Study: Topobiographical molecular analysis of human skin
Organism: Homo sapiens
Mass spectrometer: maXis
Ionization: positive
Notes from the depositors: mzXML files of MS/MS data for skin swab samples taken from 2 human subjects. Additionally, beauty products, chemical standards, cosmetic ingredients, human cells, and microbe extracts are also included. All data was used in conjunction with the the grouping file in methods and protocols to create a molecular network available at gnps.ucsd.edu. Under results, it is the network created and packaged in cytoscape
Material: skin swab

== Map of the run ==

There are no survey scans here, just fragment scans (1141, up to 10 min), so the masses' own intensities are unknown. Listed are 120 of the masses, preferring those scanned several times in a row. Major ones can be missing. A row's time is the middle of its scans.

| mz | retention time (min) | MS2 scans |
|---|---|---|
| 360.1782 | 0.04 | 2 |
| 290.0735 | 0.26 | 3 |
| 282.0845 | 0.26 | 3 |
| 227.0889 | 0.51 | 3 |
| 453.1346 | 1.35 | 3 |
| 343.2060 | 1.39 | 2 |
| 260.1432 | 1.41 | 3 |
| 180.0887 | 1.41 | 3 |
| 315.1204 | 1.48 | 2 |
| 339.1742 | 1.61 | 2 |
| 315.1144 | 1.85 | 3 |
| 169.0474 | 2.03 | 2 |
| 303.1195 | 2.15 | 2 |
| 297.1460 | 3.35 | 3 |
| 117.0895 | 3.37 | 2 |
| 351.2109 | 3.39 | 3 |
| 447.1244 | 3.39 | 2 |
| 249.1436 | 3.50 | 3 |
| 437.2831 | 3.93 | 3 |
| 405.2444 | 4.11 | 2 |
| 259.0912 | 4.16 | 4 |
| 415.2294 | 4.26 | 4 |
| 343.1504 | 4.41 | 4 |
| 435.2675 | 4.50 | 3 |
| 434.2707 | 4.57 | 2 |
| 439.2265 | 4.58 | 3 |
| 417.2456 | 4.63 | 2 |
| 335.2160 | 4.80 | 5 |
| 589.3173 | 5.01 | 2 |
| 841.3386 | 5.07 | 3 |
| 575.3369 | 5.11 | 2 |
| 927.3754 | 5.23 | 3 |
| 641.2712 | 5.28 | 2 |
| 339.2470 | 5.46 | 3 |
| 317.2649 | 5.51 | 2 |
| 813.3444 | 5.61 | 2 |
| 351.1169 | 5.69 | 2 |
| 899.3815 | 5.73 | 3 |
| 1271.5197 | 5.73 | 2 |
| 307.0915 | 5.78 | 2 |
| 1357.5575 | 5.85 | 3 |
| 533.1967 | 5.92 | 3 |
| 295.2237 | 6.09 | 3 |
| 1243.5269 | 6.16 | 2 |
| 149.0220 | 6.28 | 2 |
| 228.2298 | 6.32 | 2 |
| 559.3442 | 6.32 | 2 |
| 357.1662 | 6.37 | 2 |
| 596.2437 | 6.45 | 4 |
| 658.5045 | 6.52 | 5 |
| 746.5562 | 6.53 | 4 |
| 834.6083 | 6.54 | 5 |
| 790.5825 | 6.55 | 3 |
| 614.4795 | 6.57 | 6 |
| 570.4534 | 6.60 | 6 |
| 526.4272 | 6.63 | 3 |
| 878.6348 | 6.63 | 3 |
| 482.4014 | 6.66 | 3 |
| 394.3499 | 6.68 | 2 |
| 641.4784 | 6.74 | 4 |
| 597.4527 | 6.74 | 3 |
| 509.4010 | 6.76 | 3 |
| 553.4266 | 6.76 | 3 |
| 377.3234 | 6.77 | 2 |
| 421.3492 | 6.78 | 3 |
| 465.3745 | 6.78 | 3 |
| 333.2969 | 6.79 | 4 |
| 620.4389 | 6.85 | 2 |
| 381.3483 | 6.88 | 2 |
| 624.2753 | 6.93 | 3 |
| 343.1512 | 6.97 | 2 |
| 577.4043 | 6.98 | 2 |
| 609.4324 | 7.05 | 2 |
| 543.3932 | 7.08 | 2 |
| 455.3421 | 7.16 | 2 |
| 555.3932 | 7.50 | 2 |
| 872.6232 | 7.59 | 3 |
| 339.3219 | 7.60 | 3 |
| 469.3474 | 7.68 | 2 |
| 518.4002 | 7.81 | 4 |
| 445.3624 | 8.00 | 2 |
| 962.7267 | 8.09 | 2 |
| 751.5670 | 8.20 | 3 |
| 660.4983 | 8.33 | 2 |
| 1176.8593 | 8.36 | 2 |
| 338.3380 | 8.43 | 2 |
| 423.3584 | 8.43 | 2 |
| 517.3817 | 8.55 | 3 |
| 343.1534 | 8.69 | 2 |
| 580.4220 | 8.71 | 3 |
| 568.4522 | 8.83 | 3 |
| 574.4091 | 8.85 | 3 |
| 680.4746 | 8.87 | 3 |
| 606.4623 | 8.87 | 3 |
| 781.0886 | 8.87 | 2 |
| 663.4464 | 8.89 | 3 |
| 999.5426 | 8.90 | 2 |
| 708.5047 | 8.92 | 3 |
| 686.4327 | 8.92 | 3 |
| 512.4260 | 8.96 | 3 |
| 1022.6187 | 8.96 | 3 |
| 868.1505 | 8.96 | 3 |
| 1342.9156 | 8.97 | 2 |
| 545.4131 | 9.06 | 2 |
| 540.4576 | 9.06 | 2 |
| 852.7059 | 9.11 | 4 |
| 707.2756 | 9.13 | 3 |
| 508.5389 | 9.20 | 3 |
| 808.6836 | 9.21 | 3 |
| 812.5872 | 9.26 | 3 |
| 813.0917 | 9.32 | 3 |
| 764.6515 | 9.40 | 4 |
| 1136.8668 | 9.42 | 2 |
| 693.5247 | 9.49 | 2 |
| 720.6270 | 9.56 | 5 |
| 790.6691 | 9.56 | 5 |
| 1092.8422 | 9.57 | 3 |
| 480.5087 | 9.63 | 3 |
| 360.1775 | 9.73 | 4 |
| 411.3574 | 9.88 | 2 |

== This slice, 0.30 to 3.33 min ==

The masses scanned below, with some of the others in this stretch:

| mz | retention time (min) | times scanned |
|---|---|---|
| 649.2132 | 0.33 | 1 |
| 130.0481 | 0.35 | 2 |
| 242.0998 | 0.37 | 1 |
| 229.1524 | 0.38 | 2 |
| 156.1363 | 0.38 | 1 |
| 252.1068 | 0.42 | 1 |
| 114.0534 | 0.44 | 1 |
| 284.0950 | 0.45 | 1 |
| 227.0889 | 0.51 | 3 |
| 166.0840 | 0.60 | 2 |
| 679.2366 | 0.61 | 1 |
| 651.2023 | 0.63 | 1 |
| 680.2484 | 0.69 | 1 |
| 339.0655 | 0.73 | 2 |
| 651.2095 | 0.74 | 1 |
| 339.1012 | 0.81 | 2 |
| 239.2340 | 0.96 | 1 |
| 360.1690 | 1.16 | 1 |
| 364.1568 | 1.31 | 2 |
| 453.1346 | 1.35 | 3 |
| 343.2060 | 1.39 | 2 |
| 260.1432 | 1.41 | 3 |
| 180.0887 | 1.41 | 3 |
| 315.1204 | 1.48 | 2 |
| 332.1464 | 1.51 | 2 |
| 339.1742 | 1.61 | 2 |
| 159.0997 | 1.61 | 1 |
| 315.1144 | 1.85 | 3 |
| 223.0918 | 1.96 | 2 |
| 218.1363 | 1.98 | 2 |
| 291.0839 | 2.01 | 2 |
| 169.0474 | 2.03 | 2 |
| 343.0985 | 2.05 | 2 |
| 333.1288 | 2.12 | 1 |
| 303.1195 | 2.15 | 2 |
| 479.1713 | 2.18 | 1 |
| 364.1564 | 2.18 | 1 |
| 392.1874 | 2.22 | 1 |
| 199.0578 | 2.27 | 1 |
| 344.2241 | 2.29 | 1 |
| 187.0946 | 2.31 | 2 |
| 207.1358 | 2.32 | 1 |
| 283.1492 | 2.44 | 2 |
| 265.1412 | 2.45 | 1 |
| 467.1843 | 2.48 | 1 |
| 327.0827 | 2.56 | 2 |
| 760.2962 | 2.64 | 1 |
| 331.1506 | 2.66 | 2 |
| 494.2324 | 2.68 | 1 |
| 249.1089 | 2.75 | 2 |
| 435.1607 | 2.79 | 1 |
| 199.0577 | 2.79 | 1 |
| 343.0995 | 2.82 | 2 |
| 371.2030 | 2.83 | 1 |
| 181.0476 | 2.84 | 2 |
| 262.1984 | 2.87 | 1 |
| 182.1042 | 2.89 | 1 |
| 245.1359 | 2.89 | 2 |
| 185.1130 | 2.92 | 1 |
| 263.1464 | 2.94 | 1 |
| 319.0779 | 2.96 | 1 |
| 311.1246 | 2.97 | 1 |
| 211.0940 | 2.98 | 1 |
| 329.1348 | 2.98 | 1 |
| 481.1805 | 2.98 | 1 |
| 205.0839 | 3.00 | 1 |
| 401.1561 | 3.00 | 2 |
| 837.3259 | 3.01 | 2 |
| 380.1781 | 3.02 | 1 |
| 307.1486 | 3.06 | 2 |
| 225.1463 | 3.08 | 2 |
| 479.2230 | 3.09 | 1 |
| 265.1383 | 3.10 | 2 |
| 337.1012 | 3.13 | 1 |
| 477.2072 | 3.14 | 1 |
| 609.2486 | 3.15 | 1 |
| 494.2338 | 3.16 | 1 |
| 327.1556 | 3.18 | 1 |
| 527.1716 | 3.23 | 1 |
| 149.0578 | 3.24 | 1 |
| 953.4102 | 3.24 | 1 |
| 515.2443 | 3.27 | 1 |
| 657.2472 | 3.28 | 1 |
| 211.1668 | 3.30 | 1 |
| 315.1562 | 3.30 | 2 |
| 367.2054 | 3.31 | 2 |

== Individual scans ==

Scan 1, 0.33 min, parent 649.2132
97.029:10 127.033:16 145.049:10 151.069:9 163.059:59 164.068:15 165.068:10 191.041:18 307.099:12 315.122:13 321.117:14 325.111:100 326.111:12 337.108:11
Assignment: Assigned product ions: 325.111 C12H21O10+, 163.059 C6H11O5+. Tentative composition C24H41O20+. (p = 0.82) Class: Organooxygen compounds.

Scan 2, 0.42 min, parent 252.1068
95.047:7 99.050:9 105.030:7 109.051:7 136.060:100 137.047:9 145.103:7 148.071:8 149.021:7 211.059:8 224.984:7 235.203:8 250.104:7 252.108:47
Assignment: Peaks explained: 148.071 C4H10N3O3+, 136.060 C5H6N5+, 105.030 C2H5N2O3+. Tentative composition C10H14N5O3+. (p = 0.68).
Possible structures for C10H13N5O3 [M+H]+ (probability):
- cordycepin, Nc1ncnc2c1ncn2C1OC(CO)CC1O: 0.26
- other: 0.74

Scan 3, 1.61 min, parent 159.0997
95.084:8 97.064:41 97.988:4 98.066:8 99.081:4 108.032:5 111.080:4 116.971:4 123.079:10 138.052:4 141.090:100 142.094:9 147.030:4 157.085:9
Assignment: Assigned product ions: 141.090 C8H13O2+, 97.064 C6H9O+. Likely formula C8H14O3 ([M+H]+, ion C8H15O3+). (p = 0.95).
Possible structures for C8H14O3 [M+H]+ (probability):
- 7-keto-n-caprylic acid, CC(=O)CCCCCC(=O)O: 0.10
- other: 0.90

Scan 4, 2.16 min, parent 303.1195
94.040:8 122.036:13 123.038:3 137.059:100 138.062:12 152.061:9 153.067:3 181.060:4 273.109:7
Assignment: Assigned ions: 273.109 C16H17O4+, 137.059 C8H9O2+. Likely formula C17H18O5 ([M+H]+, ion C17H19O5+). (p = 0.92)

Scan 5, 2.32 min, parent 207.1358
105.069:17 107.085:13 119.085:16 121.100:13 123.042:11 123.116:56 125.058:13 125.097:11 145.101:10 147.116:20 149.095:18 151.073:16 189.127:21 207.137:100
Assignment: Tentative composition C13H19O2+. This scan alone may not settle the call. (p = 0.63)

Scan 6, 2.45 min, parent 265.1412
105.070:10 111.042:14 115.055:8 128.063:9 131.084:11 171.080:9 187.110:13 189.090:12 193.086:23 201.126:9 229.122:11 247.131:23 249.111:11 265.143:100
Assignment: Assigned ions: 249.111 C14H17O4+, 247.131 C15H19O3+, 193.086 C11H13O3+, 189.090 C12H13O2+, 187.110 C13H15O+, 111.042 C6H7O2+. Ion formula C15H21O4+; adduct and structure open. (p = 0.98)

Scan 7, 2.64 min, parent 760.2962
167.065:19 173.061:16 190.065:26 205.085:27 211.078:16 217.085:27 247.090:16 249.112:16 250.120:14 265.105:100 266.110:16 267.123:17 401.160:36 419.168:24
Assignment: Fragments: 265.105 C14H17O5+, 205.085 C12H13O3+. Ion formula C34H50NO18+; adduct and structure open. (p = 1.00) Class: Lignan glycosides.

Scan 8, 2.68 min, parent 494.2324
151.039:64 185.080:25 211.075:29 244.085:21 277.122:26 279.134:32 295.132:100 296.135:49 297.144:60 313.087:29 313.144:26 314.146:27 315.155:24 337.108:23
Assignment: Tentative composition C25H36NO9+. This scan alone may not settle the call. (p = 0.72)

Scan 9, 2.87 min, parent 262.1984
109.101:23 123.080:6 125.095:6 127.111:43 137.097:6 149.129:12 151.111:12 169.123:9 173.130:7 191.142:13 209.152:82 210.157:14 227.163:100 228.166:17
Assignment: Assigned ions: 227.163 C13H23O3+, 209.152 C13H21O2+, 127.111 C8H15O+, 109.101 C8H13+. Likely formula C13H24O4 ([M+NH4]+, ion C13H28NO4+). (p = 0.94).
Possible structures for C13H24O4 [M+NH4]+ (probability):
- CC(=O)CCC(O)C1(C)CCC(C(C)(C)O)O1: 0.11
- other: 0.89

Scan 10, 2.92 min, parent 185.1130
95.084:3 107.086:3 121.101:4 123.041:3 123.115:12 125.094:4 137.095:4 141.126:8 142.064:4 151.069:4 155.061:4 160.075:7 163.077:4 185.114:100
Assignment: Tentative composition C8H18NaO3+. This ion alone may not settle the call.

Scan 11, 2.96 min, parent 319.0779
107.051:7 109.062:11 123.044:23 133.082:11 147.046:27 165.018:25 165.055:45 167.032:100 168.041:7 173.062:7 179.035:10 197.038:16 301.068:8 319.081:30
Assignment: Tentative composition C16H15O7+. This scan alone may not settle the call. (p = 0.74)

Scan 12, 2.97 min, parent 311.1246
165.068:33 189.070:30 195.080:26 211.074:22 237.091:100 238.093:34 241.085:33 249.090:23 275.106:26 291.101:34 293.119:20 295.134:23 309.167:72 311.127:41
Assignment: Likely formula C19H18O4 ([M+H]+, ion C19H19O4+). This scan alone may not settle the call. (p = 0.79).
Possible structures for C19H18O4 [M+H]+ (probability):
- O=C1CCc2ccc(O)c(c2)-c2cc(ccc2O)CCC2OC12: 0.08
- O=C1C=CC(O)Cc2ccc(O)c(c2)-c2cc(ccc2O)CC1: 0.04
- O=C1Cc2ccc(O)c(c2)-c2cc(ccc2O)CCCC2OC12: 0.04
- O=C1C=CCCc2ccc(O)c(c2)-c2cc(ccc2O)CC1O: 0.03
- other: 0.81

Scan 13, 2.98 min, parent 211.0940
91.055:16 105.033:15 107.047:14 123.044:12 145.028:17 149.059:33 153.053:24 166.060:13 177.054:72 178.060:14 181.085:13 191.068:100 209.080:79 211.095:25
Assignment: Fragment formulas: 181.085 C8H14NaO3+, 105.033 C7H5O+, 91.055 C7H7+. Tentative composition C9H16NaO4+.

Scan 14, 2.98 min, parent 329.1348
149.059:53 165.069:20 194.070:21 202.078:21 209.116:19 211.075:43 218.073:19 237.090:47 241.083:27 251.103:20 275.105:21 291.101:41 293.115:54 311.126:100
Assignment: Fragments: 293.115 C14H17N2O5+, 251.103 C12H15N2O4+, 241.083 C10H13N2O5+, 149.059 C9H9O2+. Tentative composition C14H21N2O7+.

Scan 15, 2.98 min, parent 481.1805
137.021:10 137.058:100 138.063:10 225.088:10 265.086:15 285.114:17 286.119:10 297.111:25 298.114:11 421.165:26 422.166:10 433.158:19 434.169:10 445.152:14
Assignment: Tentative composition C27H29O8+. This scan alone may not settle the call. (p = 0.82)

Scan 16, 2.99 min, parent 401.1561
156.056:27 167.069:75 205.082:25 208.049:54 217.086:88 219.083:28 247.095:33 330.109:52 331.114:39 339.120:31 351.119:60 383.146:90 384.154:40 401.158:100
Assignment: Fragments: 383.146 C22H23O6+, 351.119 C21H19O5+, 331.114 C18H19O6+, 247.095 C14H15O4+, 217.086 C13H13O3+, 167.069 C9H11O3+. [M+H-H2O]+ of C22H26O8; a weak lead is syringaresinol, COc1cc(C2OCC3C(c4cc(OC)c(O)c(OC)c4)OCC23)cc(OC)c1O or something close to it. (p = 0.56).
Possible structures for C22H26O8 [M+H-H2O]+ (probability):
- syringaresinol, COc1cc(C2OCC3C(c4cc(OC)c(O)c(OC)c4)OCC23)cc(OC)c1O: 0.35
- other: 0.65

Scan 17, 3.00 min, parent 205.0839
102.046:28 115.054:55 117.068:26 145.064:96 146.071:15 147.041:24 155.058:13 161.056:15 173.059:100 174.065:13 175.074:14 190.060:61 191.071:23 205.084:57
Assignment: Tentative composition C12H13O3+. This scan alone may not settle the call. (p = 0.69)

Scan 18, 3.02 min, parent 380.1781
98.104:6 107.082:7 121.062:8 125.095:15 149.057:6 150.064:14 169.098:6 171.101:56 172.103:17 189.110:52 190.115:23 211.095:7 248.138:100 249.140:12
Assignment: Peaks explained: 248.138 C13H18N3O2+, 189.110 C9H17O4+, 171.101 C9H15O3+, 125.095 C8H13O+. Likely formula C18H25N3O6 ([M+H]+, ion C18H26N3O6+). (p = 0.71).
Possible structures for C18H25N3O6 [M+H]+ (probability):
- CCCCCC(=O)Cc1cnc2ccn(C3OC(CO)C(O)C3O)c(=O)n12: 0.52
- other: 0.48

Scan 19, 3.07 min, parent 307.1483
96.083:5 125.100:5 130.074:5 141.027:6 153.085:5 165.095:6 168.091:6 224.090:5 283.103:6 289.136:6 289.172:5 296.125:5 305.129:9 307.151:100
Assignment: Tentative composition C15H24NaO5+. This ion alone may not settle the call.

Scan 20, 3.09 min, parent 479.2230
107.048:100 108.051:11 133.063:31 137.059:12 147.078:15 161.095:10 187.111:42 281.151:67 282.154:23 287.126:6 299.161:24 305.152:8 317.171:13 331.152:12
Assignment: Peaks explained: 281.151 C19H21O2+, 107.048 C7H7O+. [M+H]+ of C25H34O9; a weak lead is OCC1OC(OC(CCc2ccc(O)cc2)CC(O)CCc2ccc(O)cc2)C(O)C(O)C1O or something close to it. (p = 0.51). Class: Diarylheptanoids.
Possible structures for C25H34O9 [M+H]+ (probability):
- OCC1OC(OC(CCc2ccc(O)cc2)CC(O)CCc2ccc(O)cc2)C(O)C(O)C1O: 0.32
- OCC1OC(OC(CCc2ccc(O)cc2)C(O)CCCc2ccc(O)cc2)C(O)C(O)C1O: 0.04
- other: 0.64

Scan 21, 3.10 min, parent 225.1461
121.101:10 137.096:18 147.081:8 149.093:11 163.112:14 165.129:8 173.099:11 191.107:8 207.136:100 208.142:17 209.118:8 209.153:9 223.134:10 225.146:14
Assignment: Tentative composition C13H21O3+. This scan alone may not settle the call. (p = 0.75)

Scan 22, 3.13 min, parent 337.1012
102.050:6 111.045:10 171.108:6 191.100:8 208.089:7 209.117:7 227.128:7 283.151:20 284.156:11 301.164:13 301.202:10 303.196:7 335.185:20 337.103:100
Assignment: Tentative composition C18H18NaO5+. This ion alone may not settle the call.

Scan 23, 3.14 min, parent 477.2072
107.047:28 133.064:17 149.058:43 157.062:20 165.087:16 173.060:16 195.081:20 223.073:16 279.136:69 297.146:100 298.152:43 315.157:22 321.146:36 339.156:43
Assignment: Tentative composition C25H33O9+. This scan alone may not settle the call. (p = 0.78).
Possible structures for C25H32O9 [M+H]+ (probability):
- OCC1OC(OC2CCc3ccc(O)c(c3)-c3cc(ccc3O)CCC(O)C2)C(O)C(O)C1O: 0.10
- other: 0.90

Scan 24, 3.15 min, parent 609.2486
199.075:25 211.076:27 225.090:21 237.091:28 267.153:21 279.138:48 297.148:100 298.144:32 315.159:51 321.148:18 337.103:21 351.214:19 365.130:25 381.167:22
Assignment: Likely formula C30H40O13 ([M+H]+, ion C30H41O13+). This scan alone may not settle the call. (p = 0.86)

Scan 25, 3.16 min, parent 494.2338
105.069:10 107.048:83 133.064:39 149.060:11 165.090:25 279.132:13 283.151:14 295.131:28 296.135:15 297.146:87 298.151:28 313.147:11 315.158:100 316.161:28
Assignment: Peaks explained: 315.158 C19H23O4+, 297.146 C19H21O3+, 133.064 C9H9O+, 107.048 C7H7O+. [M+NH4]+ of C25H32O9; a weak lead is O=C(CCc1ccc(O)cc1)CC(CCc1ccc(O)cc1)OC1OC(CO)C(O)C(O)C1O or something close to it. (p = 0.57) Class: Diarylheptanoids.

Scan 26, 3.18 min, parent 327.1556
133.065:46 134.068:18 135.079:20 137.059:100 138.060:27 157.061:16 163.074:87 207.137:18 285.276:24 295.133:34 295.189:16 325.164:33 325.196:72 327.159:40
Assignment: Fragment formulas: 163.074 C10H11O2+, 137.059 C8H9O2+. Tentative composition C20H23O4+. (p = 0.68).
Possible structures for C20H26O6 [M+H-2H2O]+ (probability):
- Secoisolariciresinol, COc1cc(CC(CO)C(CO)Cc2ccc(O)c(OC)c2)ccc1O: 0.26
- other: 0.74

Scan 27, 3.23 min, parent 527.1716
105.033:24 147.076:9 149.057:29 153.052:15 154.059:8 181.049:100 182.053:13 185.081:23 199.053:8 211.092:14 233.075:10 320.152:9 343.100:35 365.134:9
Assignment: Likely formula C24H30O13 ([M+H]+, ion C24H31O13+). This scan alone may not settle the call. (p = 0.73).
Possible structures for C24H30O13 [M+H]+ (probability):
- COc1cc(C(=O)OCC2OC(Oc3cc(OC)c(OC)c(OC)c3)C(O)C(O)C2O)cc(OC)c1O: 0.20
- COc1cc(OC)c(OC2OC(COC(=O)c3cc(OC)c(O)c(OC)c3)C(O)C(O)C2O)c(OC)c1 (in silico): 0.03
- other: 0.77

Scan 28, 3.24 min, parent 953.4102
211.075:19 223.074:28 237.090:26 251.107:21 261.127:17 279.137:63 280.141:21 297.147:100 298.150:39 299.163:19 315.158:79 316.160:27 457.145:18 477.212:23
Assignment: Elutes with scan 25, and the two masses fit one molecule, C25H32O9, as [M+NH4]+ there and [2M+H]+ here. That would make the ion C50H65O18+.
Possible structures for C25H32O9 [2M+H]+ (probability):
- OCC1OC(OC2CCc3ccc(O)c(c3)-c3cc(ccc3O)CCC(O)C2)C(O)C(O)C1O: 0.24
- other: 0.76

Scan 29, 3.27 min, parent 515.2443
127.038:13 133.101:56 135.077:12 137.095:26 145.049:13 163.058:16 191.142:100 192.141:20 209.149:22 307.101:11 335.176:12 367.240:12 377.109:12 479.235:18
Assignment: Peaks explained: 191.142 C13H19O+, 163.058 C6H11O5+, 137.095 C9H13O+, 133.101 C10H13+. Tentative composition C25H39O11+. (p = 0.58)

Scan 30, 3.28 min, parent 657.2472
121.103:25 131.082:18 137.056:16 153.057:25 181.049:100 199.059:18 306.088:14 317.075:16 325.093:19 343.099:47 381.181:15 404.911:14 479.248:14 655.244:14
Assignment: Tentative composition C34H41O13+. This scan alone may not settle the call.

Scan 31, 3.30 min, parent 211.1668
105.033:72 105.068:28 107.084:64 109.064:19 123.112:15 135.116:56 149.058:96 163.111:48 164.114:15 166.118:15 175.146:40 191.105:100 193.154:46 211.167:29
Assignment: Tentative composition C13H23O2+. This scan alone may not settle the call.

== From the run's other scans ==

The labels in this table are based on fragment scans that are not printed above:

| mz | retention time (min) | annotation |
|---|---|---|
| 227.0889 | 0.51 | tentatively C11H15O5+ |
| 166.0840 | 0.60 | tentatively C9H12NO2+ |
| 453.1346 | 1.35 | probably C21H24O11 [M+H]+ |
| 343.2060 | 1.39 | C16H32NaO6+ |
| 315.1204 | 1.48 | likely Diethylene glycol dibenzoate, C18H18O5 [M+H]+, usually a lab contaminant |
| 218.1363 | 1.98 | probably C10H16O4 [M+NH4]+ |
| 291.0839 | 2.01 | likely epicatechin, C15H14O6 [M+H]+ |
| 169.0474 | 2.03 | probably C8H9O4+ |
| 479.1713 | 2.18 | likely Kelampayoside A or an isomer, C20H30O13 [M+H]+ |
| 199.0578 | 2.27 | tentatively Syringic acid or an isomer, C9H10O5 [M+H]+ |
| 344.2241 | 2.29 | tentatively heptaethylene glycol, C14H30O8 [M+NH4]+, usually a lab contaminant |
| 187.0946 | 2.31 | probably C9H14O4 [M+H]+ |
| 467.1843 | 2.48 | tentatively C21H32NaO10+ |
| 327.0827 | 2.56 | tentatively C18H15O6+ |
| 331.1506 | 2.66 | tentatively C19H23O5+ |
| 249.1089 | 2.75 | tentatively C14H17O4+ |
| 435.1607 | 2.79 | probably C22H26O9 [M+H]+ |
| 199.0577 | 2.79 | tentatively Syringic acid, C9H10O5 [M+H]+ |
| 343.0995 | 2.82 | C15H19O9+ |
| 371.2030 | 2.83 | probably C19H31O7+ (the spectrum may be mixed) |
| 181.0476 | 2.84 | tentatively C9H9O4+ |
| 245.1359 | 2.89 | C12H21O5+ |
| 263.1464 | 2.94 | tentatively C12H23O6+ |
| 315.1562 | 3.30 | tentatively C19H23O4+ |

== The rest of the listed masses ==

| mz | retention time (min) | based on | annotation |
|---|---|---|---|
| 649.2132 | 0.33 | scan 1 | tentatively C24H41O20+ |
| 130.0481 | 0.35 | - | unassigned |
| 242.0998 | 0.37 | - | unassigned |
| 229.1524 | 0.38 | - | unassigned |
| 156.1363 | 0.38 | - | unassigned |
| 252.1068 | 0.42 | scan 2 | tentatively C10H14N5O3+ |
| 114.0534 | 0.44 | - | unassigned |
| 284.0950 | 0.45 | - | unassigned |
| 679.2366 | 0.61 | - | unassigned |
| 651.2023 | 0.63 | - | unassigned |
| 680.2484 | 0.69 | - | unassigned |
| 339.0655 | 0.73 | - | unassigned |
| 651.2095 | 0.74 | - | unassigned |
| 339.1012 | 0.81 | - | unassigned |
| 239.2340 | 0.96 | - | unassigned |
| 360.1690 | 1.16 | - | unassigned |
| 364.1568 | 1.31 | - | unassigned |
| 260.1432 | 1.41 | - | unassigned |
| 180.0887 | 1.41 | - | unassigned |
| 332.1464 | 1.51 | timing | probably [M+NH4]+ of the molecule that gives 315.1204 (likely Diethylene glycol dibenzoate), usually a lab contaminant |
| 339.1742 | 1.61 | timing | probably [2M+Na]+ of the molecule that gives 159.0997 (C8H14O3) |
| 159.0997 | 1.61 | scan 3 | probably C8H14O3 [M+H]+ |
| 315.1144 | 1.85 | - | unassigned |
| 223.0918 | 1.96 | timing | probably [M+Na]+ of the molecule that gives 218.1363 (C10H16O4) |
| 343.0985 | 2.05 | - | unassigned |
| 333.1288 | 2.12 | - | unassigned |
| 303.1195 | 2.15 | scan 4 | probably C17H18O5 [M+H]+ |
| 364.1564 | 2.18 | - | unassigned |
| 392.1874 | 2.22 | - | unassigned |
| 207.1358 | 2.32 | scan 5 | tentatively C13H19O2+ |
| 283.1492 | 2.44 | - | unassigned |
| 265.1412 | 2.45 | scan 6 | C15H21O4+ |
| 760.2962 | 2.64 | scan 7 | C34H50NO18+ |
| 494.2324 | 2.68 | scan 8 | tentatively C25H36NO9+ |
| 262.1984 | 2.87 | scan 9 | probably C13H24O4 [M+NH4]+ |
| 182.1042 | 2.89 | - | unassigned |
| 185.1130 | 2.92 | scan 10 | tentatively C8H18NaO3+ |
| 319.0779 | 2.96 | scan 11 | tentatively C16H15O7+ |
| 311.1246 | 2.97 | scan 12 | probably C19H18O4 [M+H]+ |
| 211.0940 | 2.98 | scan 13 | tentatively C9H16NaO4+ |
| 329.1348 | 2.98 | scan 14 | tentatively C14H21N2O7+ |
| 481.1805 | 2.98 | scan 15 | tentatively C27H29O8+ |
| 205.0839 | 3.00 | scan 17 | tentatively C12H13O3+ |
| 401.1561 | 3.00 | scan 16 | tentatively syringaresinol or an isomer, C22H26O8 [M+H-H2O]+ |
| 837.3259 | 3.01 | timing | probably [2M+H]+ of the molecule that gives 401.1561 (tentatively syringaresinol or an isomer) |
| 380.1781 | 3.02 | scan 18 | probably C18H25N3O6 [M+H]+ |
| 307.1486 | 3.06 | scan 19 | tentatively C15H24NaO5+ |
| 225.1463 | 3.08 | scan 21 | tentatively C13H21O3+ |
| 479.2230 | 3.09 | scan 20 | tentatively OCC1OC(OC(CCc2ccc(O)cc2)CC(O)CCc2ccc(O)cc2)C(O)C(O)C1O or an isomer, C25H34O9 [M+H]+ |
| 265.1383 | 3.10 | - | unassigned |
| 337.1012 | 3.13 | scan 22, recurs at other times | tentatively C18H18NaO5+ (perhaps background, or a peak's tail) |
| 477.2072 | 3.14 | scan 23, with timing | probably [M+H]+ of the molecule that gives 494.2338 (C25H32O9) |
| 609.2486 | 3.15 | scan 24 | probably C30H40O13 [M+H]+ |
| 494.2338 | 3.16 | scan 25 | tentatively O=C(CCc1ccc(O)cc1)CC(CCc1ccc(O)cc1)OC1OC(CO)C(O)C(O)C1O or an isomer, C25H32O9 [M+NH4]+ |
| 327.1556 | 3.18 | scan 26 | tentatively C20H23O4+ |
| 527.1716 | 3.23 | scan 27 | probably C24H30O13 [M+H]+ |
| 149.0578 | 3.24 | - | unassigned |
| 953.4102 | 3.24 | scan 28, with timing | probably [2M+H]+ of the molecule that gives 494.2338 (C25H32O9) |
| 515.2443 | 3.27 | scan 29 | tentatively C25H39O11+ |
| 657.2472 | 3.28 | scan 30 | tentatively C34H41O13+ |
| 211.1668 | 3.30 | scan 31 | tentatively C13H23O2+ |
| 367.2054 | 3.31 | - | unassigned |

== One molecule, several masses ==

- At 1.48 min, 2 masses probably come from one molecule, likely Diethylene glycol dibenzoate (C18H18O5), usually a lab contaminant: 315.1204 [M+H]+ and 332.1464 [M+NH4]+.
- At 1.61 min, 2 masses probably come from one molecule, C8H14O3: 159.0997 [M+H]+ and 339.1742 [2M+Na]+.
- At 1.98 min, 2 masses probably come from one molecule, C10H16O4: 218.1363 [M+NH4]+ and 223.0918 [M+Na]+.
- At 3.00 min, 2 masses probably come from one molecule, tentatively syringaresinol or an isomer (C22H26O8): 401.1561 [M+H-H2O]+ and 837.3259 [2M+H]+.
- At 3.16 min, 3 masses probably come from one molecule, tentatively O=C(CCc1ccc(O)cc1)CC(CCc1ccc(O)cc1)OC1OC(CO)C(O)C(O)C1O or an isomer (C25H32O9): 494.2338 [M+NH4]+, 477.2072 [M+H]+ and 953.4102 [2M+H]+.